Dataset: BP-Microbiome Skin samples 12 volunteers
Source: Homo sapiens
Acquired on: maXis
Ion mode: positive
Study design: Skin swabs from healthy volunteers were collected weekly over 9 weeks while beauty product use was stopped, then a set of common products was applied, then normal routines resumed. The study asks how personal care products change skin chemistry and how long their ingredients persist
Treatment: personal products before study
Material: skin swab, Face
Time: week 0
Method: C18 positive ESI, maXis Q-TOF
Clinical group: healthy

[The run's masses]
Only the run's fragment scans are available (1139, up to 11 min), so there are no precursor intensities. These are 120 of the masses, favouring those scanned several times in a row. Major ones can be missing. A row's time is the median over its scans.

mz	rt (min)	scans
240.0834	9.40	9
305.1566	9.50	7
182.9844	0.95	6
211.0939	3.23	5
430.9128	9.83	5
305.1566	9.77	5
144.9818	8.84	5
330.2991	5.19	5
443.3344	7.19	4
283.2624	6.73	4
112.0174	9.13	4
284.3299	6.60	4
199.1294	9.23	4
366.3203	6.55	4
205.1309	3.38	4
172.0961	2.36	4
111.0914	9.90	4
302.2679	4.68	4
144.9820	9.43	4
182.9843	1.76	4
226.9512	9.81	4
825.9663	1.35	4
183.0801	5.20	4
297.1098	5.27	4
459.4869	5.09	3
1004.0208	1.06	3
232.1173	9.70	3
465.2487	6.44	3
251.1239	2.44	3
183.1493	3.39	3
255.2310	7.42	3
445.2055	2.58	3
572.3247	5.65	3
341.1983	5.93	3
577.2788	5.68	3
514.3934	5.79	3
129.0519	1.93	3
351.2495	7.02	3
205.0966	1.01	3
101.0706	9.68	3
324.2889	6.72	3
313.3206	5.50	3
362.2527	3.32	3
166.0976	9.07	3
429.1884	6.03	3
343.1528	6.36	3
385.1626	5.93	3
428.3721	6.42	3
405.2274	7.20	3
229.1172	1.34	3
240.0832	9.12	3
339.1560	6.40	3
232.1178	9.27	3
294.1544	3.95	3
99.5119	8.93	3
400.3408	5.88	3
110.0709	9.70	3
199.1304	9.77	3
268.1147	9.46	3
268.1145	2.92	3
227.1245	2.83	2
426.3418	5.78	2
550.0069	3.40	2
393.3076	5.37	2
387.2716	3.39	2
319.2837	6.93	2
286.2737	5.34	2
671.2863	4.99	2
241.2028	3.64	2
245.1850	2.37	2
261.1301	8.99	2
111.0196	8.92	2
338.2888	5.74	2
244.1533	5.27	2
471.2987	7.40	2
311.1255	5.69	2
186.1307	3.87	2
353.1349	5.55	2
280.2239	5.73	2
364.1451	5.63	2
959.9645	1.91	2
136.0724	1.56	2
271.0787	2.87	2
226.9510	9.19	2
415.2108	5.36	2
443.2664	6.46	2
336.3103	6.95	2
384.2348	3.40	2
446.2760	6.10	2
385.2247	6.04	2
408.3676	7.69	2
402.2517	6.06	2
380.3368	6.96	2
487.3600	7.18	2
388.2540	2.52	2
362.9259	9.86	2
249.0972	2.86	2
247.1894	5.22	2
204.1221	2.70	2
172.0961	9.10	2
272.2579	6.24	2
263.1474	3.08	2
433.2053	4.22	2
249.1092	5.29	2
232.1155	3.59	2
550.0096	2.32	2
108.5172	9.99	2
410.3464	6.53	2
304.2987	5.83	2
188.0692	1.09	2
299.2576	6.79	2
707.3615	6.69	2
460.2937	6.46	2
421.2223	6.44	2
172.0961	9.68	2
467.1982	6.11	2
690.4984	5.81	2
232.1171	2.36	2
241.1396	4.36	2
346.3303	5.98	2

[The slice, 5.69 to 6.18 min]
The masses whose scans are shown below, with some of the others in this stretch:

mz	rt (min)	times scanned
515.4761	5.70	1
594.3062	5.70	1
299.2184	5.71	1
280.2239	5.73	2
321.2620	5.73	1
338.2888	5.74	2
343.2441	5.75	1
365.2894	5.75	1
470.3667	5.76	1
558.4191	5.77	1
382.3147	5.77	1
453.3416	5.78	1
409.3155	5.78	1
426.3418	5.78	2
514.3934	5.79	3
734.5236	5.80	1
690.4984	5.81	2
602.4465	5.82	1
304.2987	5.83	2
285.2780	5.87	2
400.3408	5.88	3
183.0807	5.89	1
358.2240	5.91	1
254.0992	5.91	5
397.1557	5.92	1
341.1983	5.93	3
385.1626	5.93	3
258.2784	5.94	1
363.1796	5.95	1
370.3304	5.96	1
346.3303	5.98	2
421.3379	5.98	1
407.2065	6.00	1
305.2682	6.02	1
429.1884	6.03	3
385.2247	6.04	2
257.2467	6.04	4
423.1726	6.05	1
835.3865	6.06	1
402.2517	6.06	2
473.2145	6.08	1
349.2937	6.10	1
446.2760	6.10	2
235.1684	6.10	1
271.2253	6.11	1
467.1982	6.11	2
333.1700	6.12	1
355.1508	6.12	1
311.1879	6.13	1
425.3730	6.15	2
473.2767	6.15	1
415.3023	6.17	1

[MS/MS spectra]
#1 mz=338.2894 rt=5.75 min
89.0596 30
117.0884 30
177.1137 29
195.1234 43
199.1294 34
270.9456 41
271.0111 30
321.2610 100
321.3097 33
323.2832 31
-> Neutral losses: NH3 to 321.2610. Small ions: 89.0596 C4H9O2+. Commonly read as 89.0596 (polyethylene glycol unit), though other structures fit.

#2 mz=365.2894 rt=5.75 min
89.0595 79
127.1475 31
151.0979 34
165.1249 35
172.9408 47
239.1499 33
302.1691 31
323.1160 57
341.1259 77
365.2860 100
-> Best ion formula, uncertain: C19H41O6+. Another ion of the same compound would help confirm this. Much of the strong signal is not assigned to this ion.

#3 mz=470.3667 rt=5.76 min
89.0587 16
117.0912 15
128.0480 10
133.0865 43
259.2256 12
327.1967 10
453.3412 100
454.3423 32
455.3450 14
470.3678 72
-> Ion C23H52NO8+, likely [M+NH4]+ of C23H48O8; structure open. Confidence 0.91. Class: Organooxygen compounds.
Candidates for C23H48O8 [M+NH4]+, with the chance of each:
CCCCCCCCCOCCOCCOCCOCCOCCOCCOCCO, p=0.53
something else, p=0.47
Assigned peaks:
89.0587 = C4H9O2+
117.0912 = C6H13O2+
133.0865 = C6H13O3+
453.3412 = C23H49O8+ (NH3 lost)
470.3678 = C23H52NO8+ (precursor)

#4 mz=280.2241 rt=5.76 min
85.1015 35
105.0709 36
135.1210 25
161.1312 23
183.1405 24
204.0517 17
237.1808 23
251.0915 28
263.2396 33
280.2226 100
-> Composition C15H31NNaO2+; not identified further. Another ion of the same compound would help confirm this.

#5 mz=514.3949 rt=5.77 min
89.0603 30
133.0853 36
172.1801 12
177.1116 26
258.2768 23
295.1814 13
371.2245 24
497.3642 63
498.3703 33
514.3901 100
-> Best ion formula, uncertain: C25H56NO9+. A better scan would help confirm this.

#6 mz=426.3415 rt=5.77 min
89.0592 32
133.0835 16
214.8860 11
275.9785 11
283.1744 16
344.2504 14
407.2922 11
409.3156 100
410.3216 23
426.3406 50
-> Neutral losses: NH3 to 409.3156. Small ions: 89.0592 C4H9O2+. Commonly read as 89.0592 (polyethylene glycol unit), though other structures fit.

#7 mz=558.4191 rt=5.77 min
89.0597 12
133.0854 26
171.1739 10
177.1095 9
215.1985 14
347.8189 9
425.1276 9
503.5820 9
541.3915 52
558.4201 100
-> Neutral losses: NH3 to 541.3915. Small ions: 89.0597 C4H9O2+. Commonly read as 89.0597 (polyethylene glycol unit), though other structures fit.

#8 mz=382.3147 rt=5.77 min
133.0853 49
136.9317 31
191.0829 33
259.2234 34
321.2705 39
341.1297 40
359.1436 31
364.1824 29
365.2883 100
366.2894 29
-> Composition C19H44NO6+; not identified further. A better scan would help confirm this. Much of the strong signal is not assigned to this ion.

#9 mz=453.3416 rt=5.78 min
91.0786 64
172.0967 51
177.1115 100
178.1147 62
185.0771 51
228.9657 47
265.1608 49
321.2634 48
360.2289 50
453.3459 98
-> Appears at about the same time as scan 3, and the two masses fit one molecule, C23H48O8, as [M+NH4]+ there and [M+H]+ here. The ion is then C23H49O8+.

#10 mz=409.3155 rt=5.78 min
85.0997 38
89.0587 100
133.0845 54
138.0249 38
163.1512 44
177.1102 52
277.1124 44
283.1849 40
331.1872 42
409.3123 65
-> Small ions: 89.0587 C4H9O2+, 85.0997 C6H13+. Commonly read as 89.0587 (polyethylene glycol unit), though other structures fit.

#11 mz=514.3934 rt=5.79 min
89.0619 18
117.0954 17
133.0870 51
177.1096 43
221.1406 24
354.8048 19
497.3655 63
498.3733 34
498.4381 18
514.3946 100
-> Best ion formula, uncertain: C25H56NO9+. A better scan would help confirm this.

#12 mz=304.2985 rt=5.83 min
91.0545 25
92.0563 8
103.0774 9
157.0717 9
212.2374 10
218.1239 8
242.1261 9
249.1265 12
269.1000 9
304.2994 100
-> Composition C21H38N+; not identified further. A better scan would help confirm this.

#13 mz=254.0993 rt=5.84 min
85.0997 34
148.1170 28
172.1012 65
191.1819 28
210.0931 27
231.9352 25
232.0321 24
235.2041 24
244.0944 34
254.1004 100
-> Small ions: 85.0997 C6H13+.

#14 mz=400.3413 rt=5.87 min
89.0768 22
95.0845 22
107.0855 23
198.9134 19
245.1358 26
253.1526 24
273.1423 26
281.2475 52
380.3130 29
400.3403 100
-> Best ion formula, uncertain: C23H46NO4+. Much of the strong signal is not assigned to this ion.

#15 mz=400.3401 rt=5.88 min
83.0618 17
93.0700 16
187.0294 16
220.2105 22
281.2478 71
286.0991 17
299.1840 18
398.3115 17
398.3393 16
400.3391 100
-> Best ion formula, uncertain: C23H46NO4+. A better scan would help confirm this. Much of the strong signal is not assigned to this ion.

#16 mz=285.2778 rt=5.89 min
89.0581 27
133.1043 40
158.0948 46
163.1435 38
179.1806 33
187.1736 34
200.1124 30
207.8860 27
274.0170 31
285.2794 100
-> Best ion formula, uncertain: C18H37O2+. A better scan would help confirm this. Much of the strong signal is not assigned to this ion.

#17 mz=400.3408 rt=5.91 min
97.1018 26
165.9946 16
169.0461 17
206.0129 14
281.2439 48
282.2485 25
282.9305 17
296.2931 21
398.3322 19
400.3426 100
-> Best ion formula, uncertain: C23H46NO4+. A better scan would help confirm this. Much of the strong signal is not assigned to this ion.

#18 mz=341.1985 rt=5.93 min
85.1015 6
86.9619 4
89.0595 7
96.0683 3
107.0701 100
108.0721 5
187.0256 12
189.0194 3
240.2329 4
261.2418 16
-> Tentatively 2-(2-undecoxyethoxy)ethyl hydrogen sulfate, CCCCCCCCCCCOCCOCCOS(=O)(=O)O or a related isomer (C15H32O6S, [M+H]+). Confidence 0.56. Class: Organic sulfuric acids and derivatives.
Assigned peaks:
85.1015 = C6H13+
89.0595 = C4H9O2+
107.0701 = C4H11O3+
187.0256 = C4H11O6S+
261.2418 = C15H33O3+ (SO3 lost)

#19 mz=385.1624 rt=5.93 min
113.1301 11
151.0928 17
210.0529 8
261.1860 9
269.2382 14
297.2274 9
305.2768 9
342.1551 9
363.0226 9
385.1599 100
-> Appears at about the same time as scan 18, and together they fit one molecule, C15H32O6S, as [M+H]+ there and [M+2Na-H]+ here. Without that clue: Neutral losses: HNCO to 342.1551.

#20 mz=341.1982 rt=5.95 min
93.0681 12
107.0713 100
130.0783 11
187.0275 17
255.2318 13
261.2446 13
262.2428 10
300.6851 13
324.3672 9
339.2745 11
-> Tentatively 2-(2-undecoxyethoxy)ethyl hydrogen sulfate, CCCCCCCCCCCOCCOCCOS(=O)(=O)O or a related isomer (C15H32O6S, [M+H]+). Confidence 0.54. Class: Organic sulfuric acids and derivatives. A better scan would help confirm this.
Assigned peaks:
107.0713 = C4H11O3+
187.0275 = C4H11O6S+

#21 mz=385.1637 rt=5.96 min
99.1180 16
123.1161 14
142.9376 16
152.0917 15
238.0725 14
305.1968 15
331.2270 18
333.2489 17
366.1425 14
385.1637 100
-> Elutes with scan 18, and together they fit one molecule, C15H32O6S, as [M+H]+ there and [M+2Na-H]+ here. Without that clue: Neutral losses: HPO3 to 305.1968. Small ions: 99.1180 C7H15+.

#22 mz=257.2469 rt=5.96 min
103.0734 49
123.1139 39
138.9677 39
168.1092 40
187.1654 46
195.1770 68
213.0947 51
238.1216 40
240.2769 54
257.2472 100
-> Best ion formula, uncertain: C16H33O2+. A better scan would help confirm this. Much of the strong signal is not assigned to this ion.

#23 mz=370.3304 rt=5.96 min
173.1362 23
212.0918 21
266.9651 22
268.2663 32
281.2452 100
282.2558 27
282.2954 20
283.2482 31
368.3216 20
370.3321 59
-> Best ion formula, uncertain: C22H44NO3+. Much of the strong signal is not assigned to this ion.

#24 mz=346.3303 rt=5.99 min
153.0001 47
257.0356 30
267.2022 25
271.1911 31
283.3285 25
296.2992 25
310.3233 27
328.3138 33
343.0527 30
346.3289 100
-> Composition C20H44NO3+; not identified further. A better scan would help confirm this. Much of the strong signal is not assigned to this ion.

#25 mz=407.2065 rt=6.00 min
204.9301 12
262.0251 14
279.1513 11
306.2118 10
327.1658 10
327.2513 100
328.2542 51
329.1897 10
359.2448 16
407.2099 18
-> Composition C17H36NaO7S+; not identified further. A better scan would help confirm this. Much of the strong signal is not assigned to this ion.

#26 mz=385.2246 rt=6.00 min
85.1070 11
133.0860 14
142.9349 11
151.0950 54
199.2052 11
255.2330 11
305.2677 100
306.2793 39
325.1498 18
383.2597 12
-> Tentatively 2-[2-(2-undecoxyethoxy)ethoxy]ethyl hydrogen sulfate, CCCCCCCCCCCOCCOCCOCCOS(=O)(=O)O or a related isomer (C17H36O7S, [M+H]+). A better scan would help confirm this. Confidence 0.57.
Assigned peaks:
133.0860 = C6H13O3+
151.0950 = C6H15O4+
199.2052 = C13H27O+
255.2330 = C16H31O2+
305.2677 = C17H37O4+ (SO3 lost)

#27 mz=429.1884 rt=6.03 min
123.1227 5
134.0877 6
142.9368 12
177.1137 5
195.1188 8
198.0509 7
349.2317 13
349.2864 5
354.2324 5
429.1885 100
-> Appears at about the same time as scan 26, and together they fit one molecule, C17H36O7S, as [M+H]+ there and [M+2Na-H]+ here. Without that clue: Neutral losses: SO3 to 349.2317.

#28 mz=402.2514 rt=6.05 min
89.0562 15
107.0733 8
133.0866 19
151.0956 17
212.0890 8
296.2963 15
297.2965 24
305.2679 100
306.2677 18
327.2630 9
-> Comes out with scan 26, and together they fit one molecule, C17H36O7S, as [M+H]+ there and [M+NH4]+ here. That would make the ion C17H40NO7S+.
Candidates for C17H36O7S [M+NH4]+, with the chance of each:
2-[2-(2-undecoxyethoxy)ethoxy]ethyl hydrogen sulfate, CCCCCCCCCCCOCCOCCOCCOS(=O)(=O)O, p=0.34
something else, p=0.66
Assigned peaks:
133.0866 = C6H13O3+
151.0956 = C6H15O4+
305.2679 = C17H37O4+ (H3NO3S lost)

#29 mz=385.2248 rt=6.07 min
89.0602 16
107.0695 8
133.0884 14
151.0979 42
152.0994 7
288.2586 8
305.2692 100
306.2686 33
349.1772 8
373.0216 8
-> Tentatively 2-[2-(2-undecoxyethoxy)ethoxy]ethyl hydrogen sulfate, CCCCCCCCCCCOCCOCCOCCOS(=O)(=O)O or a related isomer (C17H36O7S, [M+H]+). Confidence 0.57. Class: Organic sulfuric acids and derivatives. A better scan would help confirm this.
Assigned peaks:
89.0602 = C4H9O2+
107.0695 = C4H11O3+
305.2692 = C17H37O4+ (SO3 lost)

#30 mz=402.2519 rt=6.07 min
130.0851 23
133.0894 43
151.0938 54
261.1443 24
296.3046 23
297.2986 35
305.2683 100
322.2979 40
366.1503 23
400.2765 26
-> Appears at about the same time as scan 26, and the two masses fit one molecule, C17H36O7S, as [M+H]+ there and [M+NH4]+ here. That would make the ion C17H40NO7S+.

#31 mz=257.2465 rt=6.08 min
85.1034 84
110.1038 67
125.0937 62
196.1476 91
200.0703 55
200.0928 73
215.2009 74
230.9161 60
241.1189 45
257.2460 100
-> Best ion formula, uncertain: C16H33O2+. A better scan would help confirm this. Much of the strong signal is not assigned to this ion.

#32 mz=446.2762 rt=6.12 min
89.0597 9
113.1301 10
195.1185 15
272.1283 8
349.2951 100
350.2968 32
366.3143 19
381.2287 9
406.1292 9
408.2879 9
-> Tentatively CCCCCCCCCCCOCCOCCOCCOCCOS(=O)(=O)O or a related isomer (C19H40O8S, [M+NH4]+). Confidence 0.50. Class: Organic sulfuric acids and derivatives. A better scan would help confirm this.
Assigned peaks:
89.0597 = C4H9O2+
195.1185 = C12H19S+
349.2951 = C19H41O5+ (H3NO3S lost)
381.2287 = C18H37O6S+

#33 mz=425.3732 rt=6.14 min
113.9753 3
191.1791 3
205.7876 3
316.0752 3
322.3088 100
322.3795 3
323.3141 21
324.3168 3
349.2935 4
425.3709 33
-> Ion C25H49N2O3+, likely [M+H]+ of C25H48N2O3; structure open. A better scan would help confirm this. Confidence 0.76.
Candidates, with the chance of each:
CCCCCCCCC=CCCCCCCCC(=O)NCCC[N+](C)(C)CC(=O)[O-] as [M+H]+, p=0.14
CCCCCCCCC=CCCCCCCCC(=O)NCCC[N+](C)(C)CC(=O)O as [M]+, p=0.06
something else, p=0.80
Assigned peaks:
322.3088 = C21H40NO+
425.3709 = C25H49N2O3+ (precursor)

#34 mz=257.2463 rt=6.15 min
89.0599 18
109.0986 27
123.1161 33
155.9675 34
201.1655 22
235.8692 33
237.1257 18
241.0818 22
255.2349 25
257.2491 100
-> Best ion formula, uncertain: C16H33O2+. A better scan would help confirm this. Much of the strong signal is not assigned to this ion.

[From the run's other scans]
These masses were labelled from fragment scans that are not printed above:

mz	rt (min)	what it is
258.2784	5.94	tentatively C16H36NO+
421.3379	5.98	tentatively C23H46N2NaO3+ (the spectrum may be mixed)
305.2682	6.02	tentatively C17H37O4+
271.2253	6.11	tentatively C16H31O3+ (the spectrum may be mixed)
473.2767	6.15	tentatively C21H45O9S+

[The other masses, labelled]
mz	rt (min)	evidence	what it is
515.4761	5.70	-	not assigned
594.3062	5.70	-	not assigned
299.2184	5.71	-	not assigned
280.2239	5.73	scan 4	probably C15H31NNaO2+
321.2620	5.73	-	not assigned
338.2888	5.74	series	probably a PEG-type polymer or detergent, one of a series with steps of C2H4O
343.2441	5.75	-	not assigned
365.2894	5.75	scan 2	tentatively C19H41O6+ (the spectrum may be mixed)
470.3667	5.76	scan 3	probably C23H48O8 [M+NH4]+, in a PEG-type series, so probably a contaminant
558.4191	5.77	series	probably a PEG-type polymer or detergent, one of a series with steps of C2H4O
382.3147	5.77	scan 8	probably C19H44NO6+ (the spectrum may be mixed), in a PEG-type series, so probably a contaminant
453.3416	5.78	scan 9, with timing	probably [M+H]+ of the molecule that gives 470.3667 (C23H48O8), in a PEG-type series, so probably a contaminant
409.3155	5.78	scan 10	not assigned
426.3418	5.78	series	probably a PEG-type polymer or detergent, one of a series with steps of C2H4O
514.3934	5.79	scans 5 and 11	tentatively C25H56NO9+, in a PEG-type series, so probably a contaminant
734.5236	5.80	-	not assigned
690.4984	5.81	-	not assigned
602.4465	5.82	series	probably a PEG-type polymer or detergent, one of a series with steps of C2H4O
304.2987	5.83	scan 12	probably C21H38N+
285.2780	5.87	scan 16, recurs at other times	tentatively C18H37O2+ (the spectrum may be mixed) (perhaps background, or a peak's tail)
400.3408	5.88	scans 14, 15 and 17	tentatively C23H46NO4+ (the spectrum may be mixed)
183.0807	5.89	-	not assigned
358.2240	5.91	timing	probably [M+NH4]+ of the molecule that gives 341.1983 (tentatively 2-(2-undecoxyethoxy)ethyl hydrogen sulfate or an isomer), usually a lab contaminant
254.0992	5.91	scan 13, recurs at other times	not assigned (perhaps background, or a peak's tail)
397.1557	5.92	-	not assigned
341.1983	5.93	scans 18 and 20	tentatively 2-(2-undecoxyethoxy)ethyl hydrogen sulfate or an isomer, C15H32O6S [M+H]+, usually a lab contaminant
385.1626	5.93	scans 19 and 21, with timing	probably [M+2Na-H]+ of the molecule that gives 341.1983 (tentatively 2-(2-undecoxyethoxy)ethyl hydrogen sulfate or an isomer), usually a lab contaminant
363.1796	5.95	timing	probably [M+Na]+ of the molecule that gives 341.1983 (tentatively 2-(2-undecoxyethoxy)ethyl hydrogen sulfate or an isomer), usually a lab contaminant
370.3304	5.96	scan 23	tentatively C22H44NO3+ (the spectrum may be mixed)
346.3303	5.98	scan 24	probably C20H44NO3+ (the spectrum may be mixed)
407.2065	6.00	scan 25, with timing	probably [M+Na]+ of the molecule that gives 385.2247 (C17H36O7S), usually a lab contaminant
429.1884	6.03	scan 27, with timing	probably [M+2Na-H]+ of the molecule that gives 385.2247 (C17H36O7S), usually a lab contaminant
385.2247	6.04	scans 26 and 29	tentatively 2-[2-(2-undecoxyethoxy)ethoxy]ethyl hydrogen sulfate or an isomer, C17H36O7S [M+H]+, usually a lab contaminant
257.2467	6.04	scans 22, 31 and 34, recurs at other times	tentatively C16H33O2+ (the spectrum may be mixed) (perhaps background, or a peak's tail)
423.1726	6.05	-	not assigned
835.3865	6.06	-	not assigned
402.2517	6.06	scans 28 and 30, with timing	probably [M+NH4]+ of the molecule that gives 385.2247 (C17H36O7S), usually a lab contaminant
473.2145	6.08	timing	probably [M+2Na-H]+ of the molecule that gives 446.2760 (tentatively CCCCCCCCCCCOCCOCCOCCOCCOS(=O)(=O)O or an isomer), usually a lab contaminant
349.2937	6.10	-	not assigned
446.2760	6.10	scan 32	tentatively CCCCCCCCCCCOCCOCCOCCOCCOS(=O)(=O)O or an isomer, C19H40O8S [M+NH4]+, usually a lab contaminant
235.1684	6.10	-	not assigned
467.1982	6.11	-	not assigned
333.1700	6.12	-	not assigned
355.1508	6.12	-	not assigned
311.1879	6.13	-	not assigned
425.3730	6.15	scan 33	probably C25H48N2O3 [M+H]+
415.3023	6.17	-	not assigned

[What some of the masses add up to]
- At 5.76 min, 2 masses probably come from one molecule, C23H48O8, in a PEG-type series, so probably a contaminant: 470.3667 [M+NH4]+ and 453.3416 [M+H]+.
- At 5.93 min, 4 masses probably come from one molecule, tentatively 2-(2-undecoxyethoxy)ethyl hydrogen sulfate or an isomer (C15H32O6S), usually a lab contaminant: 341.1983 [M+H]+, 363.1796 [M+Na]+, 358.2240 [M+NH4]+ and 385.1626 [M+2Na-H]+.
- At 6.04 min, 4 masses probably come from one molecule, tentatively 2-[2-(2-undecoxyethoxy)ethoxy]ethyl hydrogen sulfate or an isomer (C17H36O7S), usually a lab contaminant: 385.2247 [M+H]+, 407.2065 [M+Na]+, 402.2517 [M+NH4]+ and 429.1884 [M+2Na-H]+.
- At 6.10 min, 2 masses probably come from one molecule, tentatively CCCCCCCCCCCOCCOCCOCCOCCOS(=O)(=O)O or an isomer (C19H40O8S), usually a lab contaminant: 446.2760 [M+NH4]+ and 473.2145 [M+2Na-H]+.